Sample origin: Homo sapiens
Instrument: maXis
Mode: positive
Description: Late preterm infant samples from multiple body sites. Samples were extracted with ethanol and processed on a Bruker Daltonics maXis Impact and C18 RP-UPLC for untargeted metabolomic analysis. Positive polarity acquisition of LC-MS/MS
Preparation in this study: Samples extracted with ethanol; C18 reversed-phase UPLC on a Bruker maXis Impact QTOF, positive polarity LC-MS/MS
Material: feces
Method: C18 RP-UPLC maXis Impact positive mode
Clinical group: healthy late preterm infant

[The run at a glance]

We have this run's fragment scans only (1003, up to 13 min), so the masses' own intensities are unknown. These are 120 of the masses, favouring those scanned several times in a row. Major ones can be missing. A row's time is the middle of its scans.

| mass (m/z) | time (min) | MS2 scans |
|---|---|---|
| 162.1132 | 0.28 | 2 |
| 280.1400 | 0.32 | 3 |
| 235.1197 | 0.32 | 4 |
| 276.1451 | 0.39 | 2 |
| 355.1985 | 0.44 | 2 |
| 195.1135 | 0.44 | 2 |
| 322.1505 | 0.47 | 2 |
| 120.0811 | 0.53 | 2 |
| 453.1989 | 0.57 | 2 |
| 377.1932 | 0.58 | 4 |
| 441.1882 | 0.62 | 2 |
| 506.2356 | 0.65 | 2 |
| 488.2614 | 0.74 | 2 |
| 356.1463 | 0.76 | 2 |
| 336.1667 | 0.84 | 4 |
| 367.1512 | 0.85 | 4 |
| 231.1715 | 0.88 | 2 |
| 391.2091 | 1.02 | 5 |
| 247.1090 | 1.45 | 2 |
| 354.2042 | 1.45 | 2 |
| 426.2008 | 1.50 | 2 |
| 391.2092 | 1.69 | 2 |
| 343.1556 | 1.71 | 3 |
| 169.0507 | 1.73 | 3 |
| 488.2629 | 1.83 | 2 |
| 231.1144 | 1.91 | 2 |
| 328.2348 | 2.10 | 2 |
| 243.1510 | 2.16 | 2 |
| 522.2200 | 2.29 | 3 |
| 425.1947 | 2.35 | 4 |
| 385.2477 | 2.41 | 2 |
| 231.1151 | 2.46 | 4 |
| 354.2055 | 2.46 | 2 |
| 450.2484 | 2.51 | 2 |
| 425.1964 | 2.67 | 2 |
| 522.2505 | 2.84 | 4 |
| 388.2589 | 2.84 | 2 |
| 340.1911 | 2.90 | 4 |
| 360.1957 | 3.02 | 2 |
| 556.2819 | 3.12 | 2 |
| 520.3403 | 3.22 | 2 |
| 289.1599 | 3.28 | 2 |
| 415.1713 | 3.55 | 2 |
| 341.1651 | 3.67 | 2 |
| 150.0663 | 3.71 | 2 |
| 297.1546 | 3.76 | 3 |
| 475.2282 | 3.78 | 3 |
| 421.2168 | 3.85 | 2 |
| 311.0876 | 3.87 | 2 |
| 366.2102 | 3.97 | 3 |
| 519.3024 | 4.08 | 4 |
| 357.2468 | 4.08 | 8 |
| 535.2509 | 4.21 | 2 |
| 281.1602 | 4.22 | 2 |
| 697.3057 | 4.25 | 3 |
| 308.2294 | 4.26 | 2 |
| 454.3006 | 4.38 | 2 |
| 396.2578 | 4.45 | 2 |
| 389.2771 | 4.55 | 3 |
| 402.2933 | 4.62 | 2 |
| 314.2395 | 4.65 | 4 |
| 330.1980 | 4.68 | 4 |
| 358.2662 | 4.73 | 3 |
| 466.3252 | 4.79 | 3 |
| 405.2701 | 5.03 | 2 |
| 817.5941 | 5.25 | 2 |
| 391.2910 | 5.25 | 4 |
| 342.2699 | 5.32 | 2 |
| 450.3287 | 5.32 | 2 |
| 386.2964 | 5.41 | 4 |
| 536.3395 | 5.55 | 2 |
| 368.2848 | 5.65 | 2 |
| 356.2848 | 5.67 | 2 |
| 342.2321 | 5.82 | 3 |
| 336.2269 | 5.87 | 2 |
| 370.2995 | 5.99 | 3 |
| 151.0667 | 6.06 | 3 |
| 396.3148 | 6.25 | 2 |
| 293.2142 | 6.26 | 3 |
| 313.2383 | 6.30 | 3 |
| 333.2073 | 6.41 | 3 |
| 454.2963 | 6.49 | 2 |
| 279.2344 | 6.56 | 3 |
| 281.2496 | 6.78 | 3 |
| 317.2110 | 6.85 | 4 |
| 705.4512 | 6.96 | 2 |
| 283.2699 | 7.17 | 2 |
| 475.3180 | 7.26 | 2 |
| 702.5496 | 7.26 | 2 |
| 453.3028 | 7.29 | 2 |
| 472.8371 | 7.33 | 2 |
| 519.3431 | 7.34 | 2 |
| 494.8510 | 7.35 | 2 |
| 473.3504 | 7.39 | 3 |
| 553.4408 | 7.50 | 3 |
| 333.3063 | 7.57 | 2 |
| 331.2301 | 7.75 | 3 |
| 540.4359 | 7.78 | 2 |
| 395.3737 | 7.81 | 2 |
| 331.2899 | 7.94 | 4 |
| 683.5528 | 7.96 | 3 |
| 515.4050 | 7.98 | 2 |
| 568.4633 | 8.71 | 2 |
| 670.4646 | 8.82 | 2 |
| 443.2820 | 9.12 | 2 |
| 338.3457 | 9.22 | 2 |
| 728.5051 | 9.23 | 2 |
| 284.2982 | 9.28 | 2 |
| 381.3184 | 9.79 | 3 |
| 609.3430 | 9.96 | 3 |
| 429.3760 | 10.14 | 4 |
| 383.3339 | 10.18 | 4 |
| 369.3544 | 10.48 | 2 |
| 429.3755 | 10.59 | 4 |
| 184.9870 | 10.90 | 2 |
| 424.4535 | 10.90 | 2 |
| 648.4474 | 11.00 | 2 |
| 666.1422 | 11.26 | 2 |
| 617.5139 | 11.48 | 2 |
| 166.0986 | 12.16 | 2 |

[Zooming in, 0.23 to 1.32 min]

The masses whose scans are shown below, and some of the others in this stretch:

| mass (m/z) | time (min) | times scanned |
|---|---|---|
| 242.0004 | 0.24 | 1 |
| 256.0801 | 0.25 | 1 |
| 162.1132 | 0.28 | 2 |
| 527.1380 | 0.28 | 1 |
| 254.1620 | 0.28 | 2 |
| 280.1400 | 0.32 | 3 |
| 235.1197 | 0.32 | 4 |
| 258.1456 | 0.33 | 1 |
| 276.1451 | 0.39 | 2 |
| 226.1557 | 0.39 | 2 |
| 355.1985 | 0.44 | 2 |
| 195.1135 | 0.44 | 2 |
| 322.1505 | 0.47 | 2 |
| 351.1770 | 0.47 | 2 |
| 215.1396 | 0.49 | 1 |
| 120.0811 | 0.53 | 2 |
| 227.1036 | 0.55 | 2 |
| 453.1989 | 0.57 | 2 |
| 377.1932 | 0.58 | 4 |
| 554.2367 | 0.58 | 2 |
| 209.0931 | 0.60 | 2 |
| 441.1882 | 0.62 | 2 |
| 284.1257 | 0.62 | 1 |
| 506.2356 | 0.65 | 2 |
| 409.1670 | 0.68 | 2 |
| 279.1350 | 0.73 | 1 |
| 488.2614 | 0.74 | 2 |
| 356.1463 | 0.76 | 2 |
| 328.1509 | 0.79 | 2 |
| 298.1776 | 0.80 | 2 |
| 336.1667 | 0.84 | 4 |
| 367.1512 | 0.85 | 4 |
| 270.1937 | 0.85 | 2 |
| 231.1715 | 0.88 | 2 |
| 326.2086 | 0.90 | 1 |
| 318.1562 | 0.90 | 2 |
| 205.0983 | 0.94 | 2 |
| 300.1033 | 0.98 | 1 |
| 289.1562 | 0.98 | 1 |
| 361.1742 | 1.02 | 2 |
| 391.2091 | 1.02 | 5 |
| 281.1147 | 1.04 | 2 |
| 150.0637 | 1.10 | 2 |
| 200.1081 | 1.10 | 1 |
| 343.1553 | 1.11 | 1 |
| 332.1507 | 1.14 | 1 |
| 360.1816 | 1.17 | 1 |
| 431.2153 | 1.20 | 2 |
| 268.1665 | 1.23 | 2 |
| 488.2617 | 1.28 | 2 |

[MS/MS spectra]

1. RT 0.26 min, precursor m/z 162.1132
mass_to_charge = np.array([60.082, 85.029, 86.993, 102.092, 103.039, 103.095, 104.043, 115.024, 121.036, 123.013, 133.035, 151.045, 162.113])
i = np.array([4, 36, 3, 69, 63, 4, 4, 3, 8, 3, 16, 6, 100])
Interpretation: Ion formula C7H16NO3+; adduct and structure open. A better scan would help confirm this. Estimated probability 0.97.
Peak assignments:
162.113 = C7H16NO3+ precursor
103.039 = C4H7O3+ loss of C3H9N
102.092 = C5H12NO+ loss of C2H4O2
85.029 = C4H5O2+

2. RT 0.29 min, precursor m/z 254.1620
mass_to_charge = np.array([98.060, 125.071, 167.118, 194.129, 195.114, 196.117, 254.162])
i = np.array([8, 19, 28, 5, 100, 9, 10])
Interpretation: [M+H]+ of C11H19N5O2; a weak lead is Verpacamide A, NC(N)=NCCCC1NC(=O)C2CCCN2C1=O or something close to it. Estimated probability 0.68. Likely class: Carboxylic acids and derivatives.
Peak assignments:
254.162 = C11H20N5O2+ precursor
195.114 = C10H15N2O2+ loss of CH5N3
194.129 = C10H16N3O+ loss of CH4N2O
167.118 = C9H15N2O+ loss of C2H5N3O
125.071 = C6H9N2O+
98.060 = C5H8NO+

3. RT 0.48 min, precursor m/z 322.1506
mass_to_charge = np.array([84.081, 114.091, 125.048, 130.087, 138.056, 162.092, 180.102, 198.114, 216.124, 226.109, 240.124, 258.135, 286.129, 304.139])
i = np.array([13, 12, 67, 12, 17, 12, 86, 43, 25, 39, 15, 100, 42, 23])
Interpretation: Likely formula C13H23NO8 ([M+H]+, ion C13H24NO8+). Estimated probability 0.89. Likely class: Carboxylic acids and derivatives.
Peak assignments:
286.129 = C13H20NO6+ loss of 2 H2O
258.135 = C12H20NO5+ loss of CH2O2 + H2O
240.124 = C12H18NO4+
226.109 = C11H16NO4+
216.124 = C10H18NO4+
198.114 = C10H16NO3+
180.102 = C10H14NO2+
162.092 = C10H12NO+
138.056 = C7H8NO2+
130.087 = C6H12NO2+
125.048 = C6H7NO2+•
114.091 = C6H12NO+
84.081 = C5H10N+

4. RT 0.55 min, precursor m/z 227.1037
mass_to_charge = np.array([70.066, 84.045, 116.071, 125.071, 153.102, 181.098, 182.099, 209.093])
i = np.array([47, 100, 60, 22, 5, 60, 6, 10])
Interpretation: C10H14N2O4, seen as [M+H]+. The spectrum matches PyroGlu-Pro, O=C1CCC(C(=O)N2CCCC2C(=O)O)N1 (MSI level 2).
Peak assignments:
209.093 = C10H13N2O3+ loss of H2O
181.098 = C9H13N2O2+ loss of CH2O2
153.102 = C8H13N2O+ loss of C2H2O3
125.071 = C6H9N2O+
116.071 = C5H10NO2+
84.045 = C4H6NO+ (piece *C1CCC(=O)N1)
70.066 = C4H8N+ pyrrolinium (proline/pyrrolidine immonium)

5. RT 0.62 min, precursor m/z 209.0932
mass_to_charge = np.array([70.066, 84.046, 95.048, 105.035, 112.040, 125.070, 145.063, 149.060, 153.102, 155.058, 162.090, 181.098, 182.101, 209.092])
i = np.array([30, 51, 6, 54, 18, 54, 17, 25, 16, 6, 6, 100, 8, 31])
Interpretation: Appears at about the same time as scan 4, and the two masses fit one molecule, C10H14N2O4, as [M+H]+ there and [M+H-H2O]+ here. The ion is then C10H13N2O3+.

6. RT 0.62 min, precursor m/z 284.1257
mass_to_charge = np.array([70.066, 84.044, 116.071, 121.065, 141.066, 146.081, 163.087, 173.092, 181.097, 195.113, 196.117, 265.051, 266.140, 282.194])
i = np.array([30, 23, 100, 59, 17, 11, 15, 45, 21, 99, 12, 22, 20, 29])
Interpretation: Small ions: 116.071 C5H10NO2+, 84.044 C4H6NO+, 70.066 C4H8N+. Often a marker: 84.044 (glutamate or glutamine fragment), 70.066 (proline immonium); isomers are possible. Tentative formulas, best first: C12H18N3O5+, score 0.13.

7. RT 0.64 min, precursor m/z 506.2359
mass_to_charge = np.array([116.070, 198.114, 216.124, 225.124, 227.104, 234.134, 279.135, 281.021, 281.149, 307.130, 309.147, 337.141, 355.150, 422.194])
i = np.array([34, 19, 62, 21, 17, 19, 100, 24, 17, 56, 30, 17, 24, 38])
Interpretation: Likely formula C21H35N3O11 ([M+H]+, ion C21H36N3O11+). Estimated probability 0.75.
Peak assignments:
422.194 = C20H28N3O7+
309.147 = C15H21N2O5+
279.135 = C14H19N2O4+
234.134 = C10H20NO5+
227.104 = C10H15N2O4+
225.124 = C11H17N2O3+
216.124 = C10H18NO4+
198.114 = C10H16NO3+
116.070 = C5H10NO2+
Possible structures for C21H35N3O11 [M+H]+ (probability):
CC(C)C(NCC(=O)C(O)C(O)C(O)CO)C(=O)NC(CCC(=O)O)C(=O)N1CCCC1C(=O)O (in silico), p=0.13
other, p=0.87

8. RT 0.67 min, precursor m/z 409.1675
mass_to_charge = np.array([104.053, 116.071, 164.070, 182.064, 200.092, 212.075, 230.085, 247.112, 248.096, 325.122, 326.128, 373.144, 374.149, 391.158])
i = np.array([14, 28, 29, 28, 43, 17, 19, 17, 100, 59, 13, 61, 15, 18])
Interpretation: Best ion formula, uncertain: C16H29N2O8S+. Estimated probability 0.69.
Peak assignments:
373.144 = C16H25N2O6S+ loss of 2 H2O
325.122 = C15H21N2O4S+
248.096 = C10H18NO4S+
247.112 = C10H19N2O3S+
212.075 = C10H14NO2S+
182.064 = C9H12NOS+
116.071 = C5H10NO2+
104.053 = C4H10NS+
Possible structures for C16H28N2O8S [M+H]+ (probability):
CSCCC(NCC(=O)C(O)C(O)C(O)CO)C(=O)N1CCCC1C(=O)O (in silico), p=0.15
other, p=0.85

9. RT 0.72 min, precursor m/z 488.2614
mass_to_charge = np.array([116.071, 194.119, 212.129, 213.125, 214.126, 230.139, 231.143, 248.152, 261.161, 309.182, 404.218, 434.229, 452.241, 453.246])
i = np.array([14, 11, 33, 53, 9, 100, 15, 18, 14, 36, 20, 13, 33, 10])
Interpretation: Likely formula C22H37N3O9 ([M+H]+, ion C22H38N3O9+). Estimated probability 0.82.
Peak assignments:
452.241 = C22H34N3O7+ loss of 2 H2O
434.229 = C19H34N2O9+•
404.218 = C18H32N2O8+•
309.182 = C16H25N2O4+
261.161 = C15H21N2O2+
248.152 = C11H22NO5+
230.139 = C11H20NO4+
213.125 = C10H17N2O3+
212.129 = C11H18NO3+
194.119 = C11H16NO2+
116.071 = C5H10NO2+
Possible structures for C22H37N3O9 [M+H]+ (probability):
CC(C)CC(NCC(=O)C(O)C(O)C(O)CO)C(=O)N1CCCC1C(=O)N1CCCC1C(=O)O (in silico), p=0.09
CCC(C)C(NCC(=O)C(O)C(O)C(O)CO)C(=O)N1CCCC1C(=O)N1CCCC1C(=O)O (in silico), p=0.05
other, p=0.86

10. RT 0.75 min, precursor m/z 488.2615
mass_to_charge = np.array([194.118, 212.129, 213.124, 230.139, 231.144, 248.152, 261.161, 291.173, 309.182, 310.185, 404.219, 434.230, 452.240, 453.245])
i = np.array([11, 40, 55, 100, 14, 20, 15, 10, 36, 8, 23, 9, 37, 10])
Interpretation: Likely formula C22H37N3O9 ([M+H]+, ion C22H38N3O9+). Estimated probability 0.83.
Peak assignments:
452.240 = C22H34N3O7+ loss of 2 H2O
434.230 = C22H32N3O6+ loss of 3 H2O
404.219 = C21H30N3O5+
309.182 = C16H25N2O4+
291.173 = C16H23N2O3+
261.161 = C15H21N2O2+
248.152 = C11H22NO5+
230.139 = C11H20NO4+
213.124 = C10H17N2O3+
212.129 = C11H18NO3+
Possible structures for C22H37N3O9 [M+H]+ (probability):
CC(C)CC(NCC(=O)C(O)C(O)C(O)CO)C(=O)N1CCCC1C(=O)N1CCCC1C(=O)O (in silico), p=0.09
CCC(C)C(NCC(=O)C(O)C(O)C(O)CO)C(=O)N1CCCC1C(=O)N1CCCC1C(=O)O (in silico), p=0.05
other, p=0.86

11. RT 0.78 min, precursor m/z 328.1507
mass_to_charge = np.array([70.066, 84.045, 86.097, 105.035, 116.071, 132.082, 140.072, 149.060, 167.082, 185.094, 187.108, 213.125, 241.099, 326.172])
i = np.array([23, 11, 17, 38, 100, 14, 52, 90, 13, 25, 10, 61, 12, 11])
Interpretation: Small ions: 116.071 C5H10NO2+, 86.097 C5H12N+, 84.045 C4H6NO+, 70.066 C4H8N+. Often a marker: 86.097 (leucine or isoleucine immonium), 70.066 (proline immonium); isomers are possible.

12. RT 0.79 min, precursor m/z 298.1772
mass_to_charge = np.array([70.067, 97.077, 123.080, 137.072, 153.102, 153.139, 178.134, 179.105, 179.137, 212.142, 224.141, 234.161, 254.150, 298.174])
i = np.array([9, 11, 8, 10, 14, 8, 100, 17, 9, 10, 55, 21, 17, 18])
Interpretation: Mass differences fit CH2O2 + H2O to 234.161. Tentative formulas, best first: C14H24N3O4+, score 0.68. Top candidate: [M+H]+ of C14H23N3O4. Assuming C14H24N3O4+: fragment formulas: 234.161 C13H20N3O+, 224.141 C11H18N3O2+, 178.134 C10H16N3+, 153.139 C9H17N2+, 153.102 C8H13N2O+, 137.072 C7H9N2O+, 97.077 C5H9N2+.

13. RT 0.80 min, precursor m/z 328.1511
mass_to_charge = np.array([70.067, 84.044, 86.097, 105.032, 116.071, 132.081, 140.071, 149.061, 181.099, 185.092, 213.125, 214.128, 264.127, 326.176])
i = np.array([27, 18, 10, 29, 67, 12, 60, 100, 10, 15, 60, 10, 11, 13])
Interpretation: Small ions: 140.071 C7H10NO2+, 132.081 C9H10N+, 116.071 C5H10NO2+, 86.097 C5H12N+, 84.044 C4H6NO+. Often a marker: 84.044 (glutamate or glutamine fragment); isomers are possible.

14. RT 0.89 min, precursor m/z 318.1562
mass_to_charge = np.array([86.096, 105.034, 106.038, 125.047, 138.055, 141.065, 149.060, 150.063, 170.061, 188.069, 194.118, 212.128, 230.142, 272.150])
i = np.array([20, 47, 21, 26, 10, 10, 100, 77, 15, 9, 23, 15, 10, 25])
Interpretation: Best ion formula, uncertain: C14H24NO7+. This ion alone may not settle the call. Estimated probability 0.64.
Peak assignments:
272.150 = C13H22NO5+ loss of CH2O2
194.118 = C11H16NO2+
170.061 = C11H8NO+
149.060 = C9H9O2+
125.047 = C6H7NO2+•
105.034 = C7H5O+
86.096 = C5H12N+

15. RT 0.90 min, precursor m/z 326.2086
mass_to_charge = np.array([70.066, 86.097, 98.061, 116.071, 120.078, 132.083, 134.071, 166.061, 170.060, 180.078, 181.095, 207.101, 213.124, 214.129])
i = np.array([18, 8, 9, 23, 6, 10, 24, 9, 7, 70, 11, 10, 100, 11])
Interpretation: Ion formula C16H28N3O4+; adduct and structure open. Estimated probability 0.94. Likely class: Polypeptides. A better scan would help confirm this.
Peak assignments:
180.078 = C8H10N3O2+
166.061 = C7H8N3O2+
134.071 = C7H8N3+
120.078 = C3H10N3O2+
116.071 = C5H10NO2+
98.061 = C5H8NO+
86.097 = C5H12N+
70.066 = C4H8N+

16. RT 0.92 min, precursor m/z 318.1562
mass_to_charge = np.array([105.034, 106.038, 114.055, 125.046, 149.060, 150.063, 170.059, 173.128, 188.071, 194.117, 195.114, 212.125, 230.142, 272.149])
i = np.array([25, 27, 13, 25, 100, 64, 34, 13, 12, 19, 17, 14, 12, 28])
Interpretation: Mass differences fit CH2O2 to 272.149. Small ions: 114.055 C5H8NO2+.

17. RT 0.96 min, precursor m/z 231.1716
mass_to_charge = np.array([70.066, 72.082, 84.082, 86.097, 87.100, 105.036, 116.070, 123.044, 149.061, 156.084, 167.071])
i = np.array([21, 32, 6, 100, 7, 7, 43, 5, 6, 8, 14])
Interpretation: Likely formula C11H22N2O3 ([M+H]+, ion C11H23N2O3+). Estimated probability 0.91. Likely class: Carboxylic acids and derivatives. A better scan would help confirm this.
Peak assignments:
123.044 = C7H7O2+
116.070 = C5H10NO2+
86.097 = C5H12N+
72.082 = C4H10N+
70.066 = C4H8N+

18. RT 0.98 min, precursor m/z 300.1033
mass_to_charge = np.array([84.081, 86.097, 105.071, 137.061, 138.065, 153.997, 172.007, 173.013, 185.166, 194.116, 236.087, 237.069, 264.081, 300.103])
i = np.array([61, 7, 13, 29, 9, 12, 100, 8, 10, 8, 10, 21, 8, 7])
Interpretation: Best ion formula, uncertain: C12H18N3O4S+. Estimated probability 0.66.
Peak assignments:
300.103 = C12H18N3O4S+ precursor
264.081 = C12H14N3O2S+ loss of 2 H2O
236.087 = C11H14N3OS+ loss of CH2O2 + H2O
172.007 = C6H6NO3S+
153.997 = C6H4NO2S+
137.061 = C8H9O2+
105.071 = C8H9+
86.097 = C5H12N+
84.081 = C5H10N+

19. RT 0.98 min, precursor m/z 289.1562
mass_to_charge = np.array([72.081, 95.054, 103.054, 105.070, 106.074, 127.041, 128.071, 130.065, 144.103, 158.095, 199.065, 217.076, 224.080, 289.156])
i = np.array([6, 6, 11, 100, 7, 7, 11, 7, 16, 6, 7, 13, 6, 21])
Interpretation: Best ion formula, uncertain: C16H21N2O3+. Estimated probability 0.56.
Peak assignments:
289.156 = C16H21N2O3+ precursor
144.103 = C7H14NO2+
130.065 = C9H8N+
128.071 = C6H10NO2+
105.070 = C8H9+
103.054 = C8H7+
72.081 = C4H10N+

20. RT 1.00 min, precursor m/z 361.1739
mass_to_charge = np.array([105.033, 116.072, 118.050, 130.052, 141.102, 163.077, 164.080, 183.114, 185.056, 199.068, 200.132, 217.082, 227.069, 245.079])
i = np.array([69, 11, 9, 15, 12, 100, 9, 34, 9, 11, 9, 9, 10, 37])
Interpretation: Small ions: 116.072 C5H10NO2+.

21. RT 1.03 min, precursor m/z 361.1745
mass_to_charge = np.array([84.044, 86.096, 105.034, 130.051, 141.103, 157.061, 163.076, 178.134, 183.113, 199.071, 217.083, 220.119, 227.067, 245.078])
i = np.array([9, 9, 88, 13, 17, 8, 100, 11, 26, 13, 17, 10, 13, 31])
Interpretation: Small ions: 157.061 C6H9N2O3+, 141.103 C7H13N2O+, 130.051 C5H8NO3+, 86.096 C5H12N+.

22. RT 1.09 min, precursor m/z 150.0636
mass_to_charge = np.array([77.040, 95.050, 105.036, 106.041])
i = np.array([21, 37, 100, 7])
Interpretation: Best ion formula, uncertain: C9H9O2+. What was isolated is the M+1 isotope of that ion.

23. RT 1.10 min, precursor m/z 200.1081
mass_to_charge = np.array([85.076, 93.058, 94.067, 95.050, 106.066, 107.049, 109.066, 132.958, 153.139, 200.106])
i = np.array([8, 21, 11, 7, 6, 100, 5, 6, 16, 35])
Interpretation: Best ion formula, uncertain: C13H14NO+. The call may need more than this one scan. Estimated probability 0.79.
Peak assignments:
200.106 = C13H14NO+ precursor
109.066 = C7H9O+ loss of C6H5N
107.049 = C7H7O+ loss of C6H7N
106.066 = C7H8N+ loss of C6H6O
95.050 = C6H7O+
93.058 = C6H7N+•

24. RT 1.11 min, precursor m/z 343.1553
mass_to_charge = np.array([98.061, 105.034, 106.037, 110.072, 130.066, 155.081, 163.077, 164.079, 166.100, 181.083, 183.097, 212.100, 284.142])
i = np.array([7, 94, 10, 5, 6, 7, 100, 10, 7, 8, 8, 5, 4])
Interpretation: [M+H]+ of C20H22O5; best candidate, uncertain: Di(propylene glycol) dibenzoate, CC(COCC(C)OC(=O)c1ccccc1)OC(=O)c1ccccc1. Estimated probability 0.59.
Peak assignments:
163.077 = C10H11O2+
105.034 = C7H5O+
Possible structures for C20H22O5 [M+H]+ (probability):
Di(propylene glycol) dibenzoate, CC(COCC(C)OC(=O)c1ccccc1)OC(=O)c1ccccc1, p=0.59
2-(2-benzoyloxypropoxy)propyl benzoate, CC(COC(=O)c1ccccc1)OCC(C)OC(=O)c1ccccc1, p=0.11
3-(3-benzoyloxypropoxy)propyl benzoate, O=C(OCCCOCCCOC(=O)c1ccccc1)c1ccccc1, p=0.10
2-(1-benzoyloxypropan-2-yloxy)propyl benzoate, CC(COC(=O)c1ccccc1)OC(C)COC(=O)c1ccccc1, p=0.09
other, p=0.11

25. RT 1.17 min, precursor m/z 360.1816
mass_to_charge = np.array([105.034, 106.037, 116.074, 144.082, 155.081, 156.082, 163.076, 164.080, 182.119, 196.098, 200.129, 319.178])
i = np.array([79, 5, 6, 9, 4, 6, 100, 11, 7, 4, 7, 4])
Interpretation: Comes out with scan 24, and the two masses fit one molecule, C20H22O5, as [M+H]+ there and [M+NH4]+ here. [M+NH4]+ of C20H22O5; best candidate, uncertain: Di(propylene glycol) dibenzoate, CC(COCC(C)OC(=O)c1ccccc1)OC(=O)c1ccccc1. Estimated probability 0.62. Likely class: Benzene and substituted derivatives.
Peak assignments:
200.129 = C10H18NO3+
196.098 = C10H14NO3+
182.119 = C10H16NO2+
163.076 = C10H11O2+
156.082 = C11H10N+
105.034 = C7H5O+
Possible structures for C20H22O5 [M+NH4]+ (probability):
Di(propylene glycol) dibenzoate, CC(COCC(C)OC(=O)c1ccccc1)OC(=O)c1ccccc1, p=0.62
2-(2-benzoyloxypropoxy)propyl benzoate, CC(COC(=O)c1ccccc1)OCC(C)OC(=O)c1ccccc1, p=0.14
2-(1-benzoyloxypropan-2-yloxy)propyl benzoate, CC(COC(=O)c1ccccc1)OC(C)COC(=O)c1ccccc1, p=0.06
3-(3-benzoyloxypropoxy)propyl benzoate, O=C(OCCCOCCCOC(=O)c1ccccc1)c1ccccc1, p=0.04
other, p=0.14

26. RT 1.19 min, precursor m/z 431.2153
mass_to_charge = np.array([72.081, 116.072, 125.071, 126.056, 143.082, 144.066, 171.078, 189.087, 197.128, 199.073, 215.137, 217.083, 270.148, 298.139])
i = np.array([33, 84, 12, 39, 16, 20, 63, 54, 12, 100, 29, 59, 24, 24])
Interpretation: Likely formula C18H30N4O8 ([M+H]+, ion C18H31N4O8+). Estimated probability 0.82.
Peak assignments:
217.083 = C8H13N2O5+
199.073 = C8H11N2O4+
171.078 = C7H11N2O3+
144.066 = C6H10NO3+
143.082 = C6H11N2O2+
126.056 = C6H8NO2+
125.071 = C6H9N2O+
116.072 = C5H10NO2+
72.081 = C4H10N+

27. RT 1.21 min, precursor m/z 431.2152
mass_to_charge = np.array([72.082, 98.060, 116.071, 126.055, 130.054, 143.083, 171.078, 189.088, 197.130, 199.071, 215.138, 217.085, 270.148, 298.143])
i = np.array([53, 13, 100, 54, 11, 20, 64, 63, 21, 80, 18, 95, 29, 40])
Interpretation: Likely formula C18H30N4O8 ([M+H]+, ion C18H31N4O8+). Estimated probability 0.83.
Peak assignments:
298.143 = C13H20N3O5+
197.130 = C10H17N2O2+
189.088 = C7H13N2O4+
171.078 = C7H11N2O3+
143.083 = C6H11N2O2+
130.054 = C8H6N2+•
126.055 = C6H8NO2+
116.071 = C5H10NO2+
98.060 = C5H8NO+
72.082 = C4H10N+

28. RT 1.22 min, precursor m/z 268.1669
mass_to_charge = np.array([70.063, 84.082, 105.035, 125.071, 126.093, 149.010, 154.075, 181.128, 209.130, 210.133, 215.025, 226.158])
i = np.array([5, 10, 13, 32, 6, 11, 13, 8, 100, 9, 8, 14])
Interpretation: Likely formula C13H21N3O3 ([M+H]+, ion C13H22N3O3+). A better scan would help confirm this. Estimated probability 0.71.
Peak assignments:
209.130 = C11H17N2O2+ loss of C2H5NO
154.075 = C7H10N2O2+•
125.071 = C6H9N2O+
105.035 = C7H5O+
84.082 = C5H10N+
Possible structures for C13H21N3O3 [M+H]+ (probability):
CC(=O)NCCCCC1NC(=O)C2CCCN2C1=O (in silico), p=0.15
other, p=0.85

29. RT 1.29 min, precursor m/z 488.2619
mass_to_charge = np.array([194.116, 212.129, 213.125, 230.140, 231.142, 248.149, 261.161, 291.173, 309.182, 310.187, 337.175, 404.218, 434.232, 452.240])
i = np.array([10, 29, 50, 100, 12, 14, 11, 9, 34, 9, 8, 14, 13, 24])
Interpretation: Likely formula C22H37N3O9 ([M+H]+, ion C22H38N3O9+). Estimated probability 0.82.
Peak assignments:
452.240 = C22H34N3O7+ loss of 2 H2O
434.232 = C22H32N3O6+ loss of 3 H2O
404.218 = C18H32N2O8+•
309.182 = C16H25N2O4+
291.173 = C16H23N2O3+
261.161 = C15H21N2O2+
230.140 = C11H20NO4+
213.125 = C10H17N2O3+
212.129 = C11H18NO3+
Possible structures for C22H37N3O9 [M+H]+ (probability):
CC(C)CC(NCC(=O)C(O)C(O)C(O)CO)C(=O)N1CCCC1C(=O)N1CCCC1C(=O)O (in silico), p=0.09
CCC(C)C(NCC(=O)C(O)C(O)C(O)CO)C(=O)N1CCCC1C(=O)N1CCCC1C(=O)O (in silico), p=0.05
other, p=0.86

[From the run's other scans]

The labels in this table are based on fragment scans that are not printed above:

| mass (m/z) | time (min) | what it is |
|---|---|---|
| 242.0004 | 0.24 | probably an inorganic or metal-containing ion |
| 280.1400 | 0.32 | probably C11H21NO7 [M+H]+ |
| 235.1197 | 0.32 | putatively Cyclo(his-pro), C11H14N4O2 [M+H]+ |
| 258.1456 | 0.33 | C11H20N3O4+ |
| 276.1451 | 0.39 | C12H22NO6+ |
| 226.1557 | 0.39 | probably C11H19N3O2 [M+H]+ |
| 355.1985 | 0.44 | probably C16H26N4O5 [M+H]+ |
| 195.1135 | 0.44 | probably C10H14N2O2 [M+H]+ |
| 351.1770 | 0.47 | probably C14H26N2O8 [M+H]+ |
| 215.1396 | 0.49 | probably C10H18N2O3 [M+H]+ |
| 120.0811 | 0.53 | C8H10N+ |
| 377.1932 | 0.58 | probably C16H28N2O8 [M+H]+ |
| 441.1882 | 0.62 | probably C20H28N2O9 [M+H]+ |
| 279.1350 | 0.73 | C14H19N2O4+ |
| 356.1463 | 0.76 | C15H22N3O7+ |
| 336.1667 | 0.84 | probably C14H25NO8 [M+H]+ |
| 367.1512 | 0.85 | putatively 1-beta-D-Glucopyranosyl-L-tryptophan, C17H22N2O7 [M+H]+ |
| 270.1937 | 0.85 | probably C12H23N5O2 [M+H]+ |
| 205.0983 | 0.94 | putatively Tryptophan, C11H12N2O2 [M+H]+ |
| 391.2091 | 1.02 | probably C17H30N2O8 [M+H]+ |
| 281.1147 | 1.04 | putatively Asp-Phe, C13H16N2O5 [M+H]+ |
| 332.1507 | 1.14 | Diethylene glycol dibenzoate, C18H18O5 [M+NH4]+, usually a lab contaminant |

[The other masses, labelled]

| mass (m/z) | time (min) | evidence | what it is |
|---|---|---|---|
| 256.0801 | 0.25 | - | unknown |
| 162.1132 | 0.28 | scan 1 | probably C7H16NO3+ |
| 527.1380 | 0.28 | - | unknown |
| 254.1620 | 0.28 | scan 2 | tentatively Verpacamide A or an isomer, C11H19N5O2 [M+H]+ |
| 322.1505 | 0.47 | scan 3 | probably C13H23NO8 [M+H]+ |
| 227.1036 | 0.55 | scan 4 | putatively PyroGlu-Pro, C10H14N2O4 [M+H]+ |
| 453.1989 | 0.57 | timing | probably [2M+H]+ of the molecule that gives 227.1036 (putatively PyroGlu-Pro) |
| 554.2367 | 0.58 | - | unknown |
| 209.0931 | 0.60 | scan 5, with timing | probably [M+H-H2O]+ of the molecule that gives 227.1036 (putatively PyroGlu-Pro) |
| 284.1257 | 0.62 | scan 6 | unknown |
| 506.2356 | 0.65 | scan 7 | probably C21H35N3O11 [M+H]+ |
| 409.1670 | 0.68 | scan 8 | tentatively C16H29N2O8S+ |
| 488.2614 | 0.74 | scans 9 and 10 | probably C22H37N3O9 [M+H]+ |
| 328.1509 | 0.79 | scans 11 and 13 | unknown |
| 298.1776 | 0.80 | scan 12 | unknown |
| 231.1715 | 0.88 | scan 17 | probably C11H22N2O3 [M+H]+ |
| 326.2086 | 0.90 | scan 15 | probably C16H28N3O4+ |
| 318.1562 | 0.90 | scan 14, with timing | probably [M+H-H2O]+ of the molecule that gives 336.1667 (C14H25NO8) |
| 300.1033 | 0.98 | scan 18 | tentatively C12H18N3O4S+ |
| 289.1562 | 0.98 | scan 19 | tentatively C16H21N2O3+ |
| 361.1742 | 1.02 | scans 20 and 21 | unknown |
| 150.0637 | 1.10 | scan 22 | perhaps an isotope peak of C9H9O2+ |
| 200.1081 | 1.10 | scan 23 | tentatively C13H14NO+ |
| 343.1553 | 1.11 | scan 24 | tentatively Di(propylene glycol) dibenzoate, C20H22O5 [M+H]+, usually a lab contaminant |
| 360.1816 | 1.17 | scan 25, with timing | probably [M+NH4]+ of the molecule that gives 343.1553 (tentatively Di(propylene glycol) dibenzoate), usually a lab contaminant |
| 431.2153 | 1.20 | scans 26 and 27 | probably C18H30N4O8 [M+H]+ |
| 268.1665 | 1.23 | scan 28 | probably C13H21N3O3 [M+H]+ |
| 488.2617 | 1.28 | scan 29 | probably C22H37N3O9 [M+H]+ |

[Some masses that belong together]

- At 0.55 min, 3 masses probably come from one molecule, putatively PyroGlu-Pro (C10H14N2O4): 227.1036 [M+H]+, 209.0931 [M+H-H2O]+ and 453.1989 [2M+H]+.
- At 0.84 min, 2 masses probably come from one molecule, C14H25NO8: 336.1667 [M+H]+ and 318.1562 [M+H-H2O]+.
- At 1.11 min, 2 masses probably come from one molecule, tentatively Di(propylene glycol) dibenzoate (C20H22O5), usually a lab contaminant: 343.1553 [M+H]+ and 360.1816 [M+NH4]+.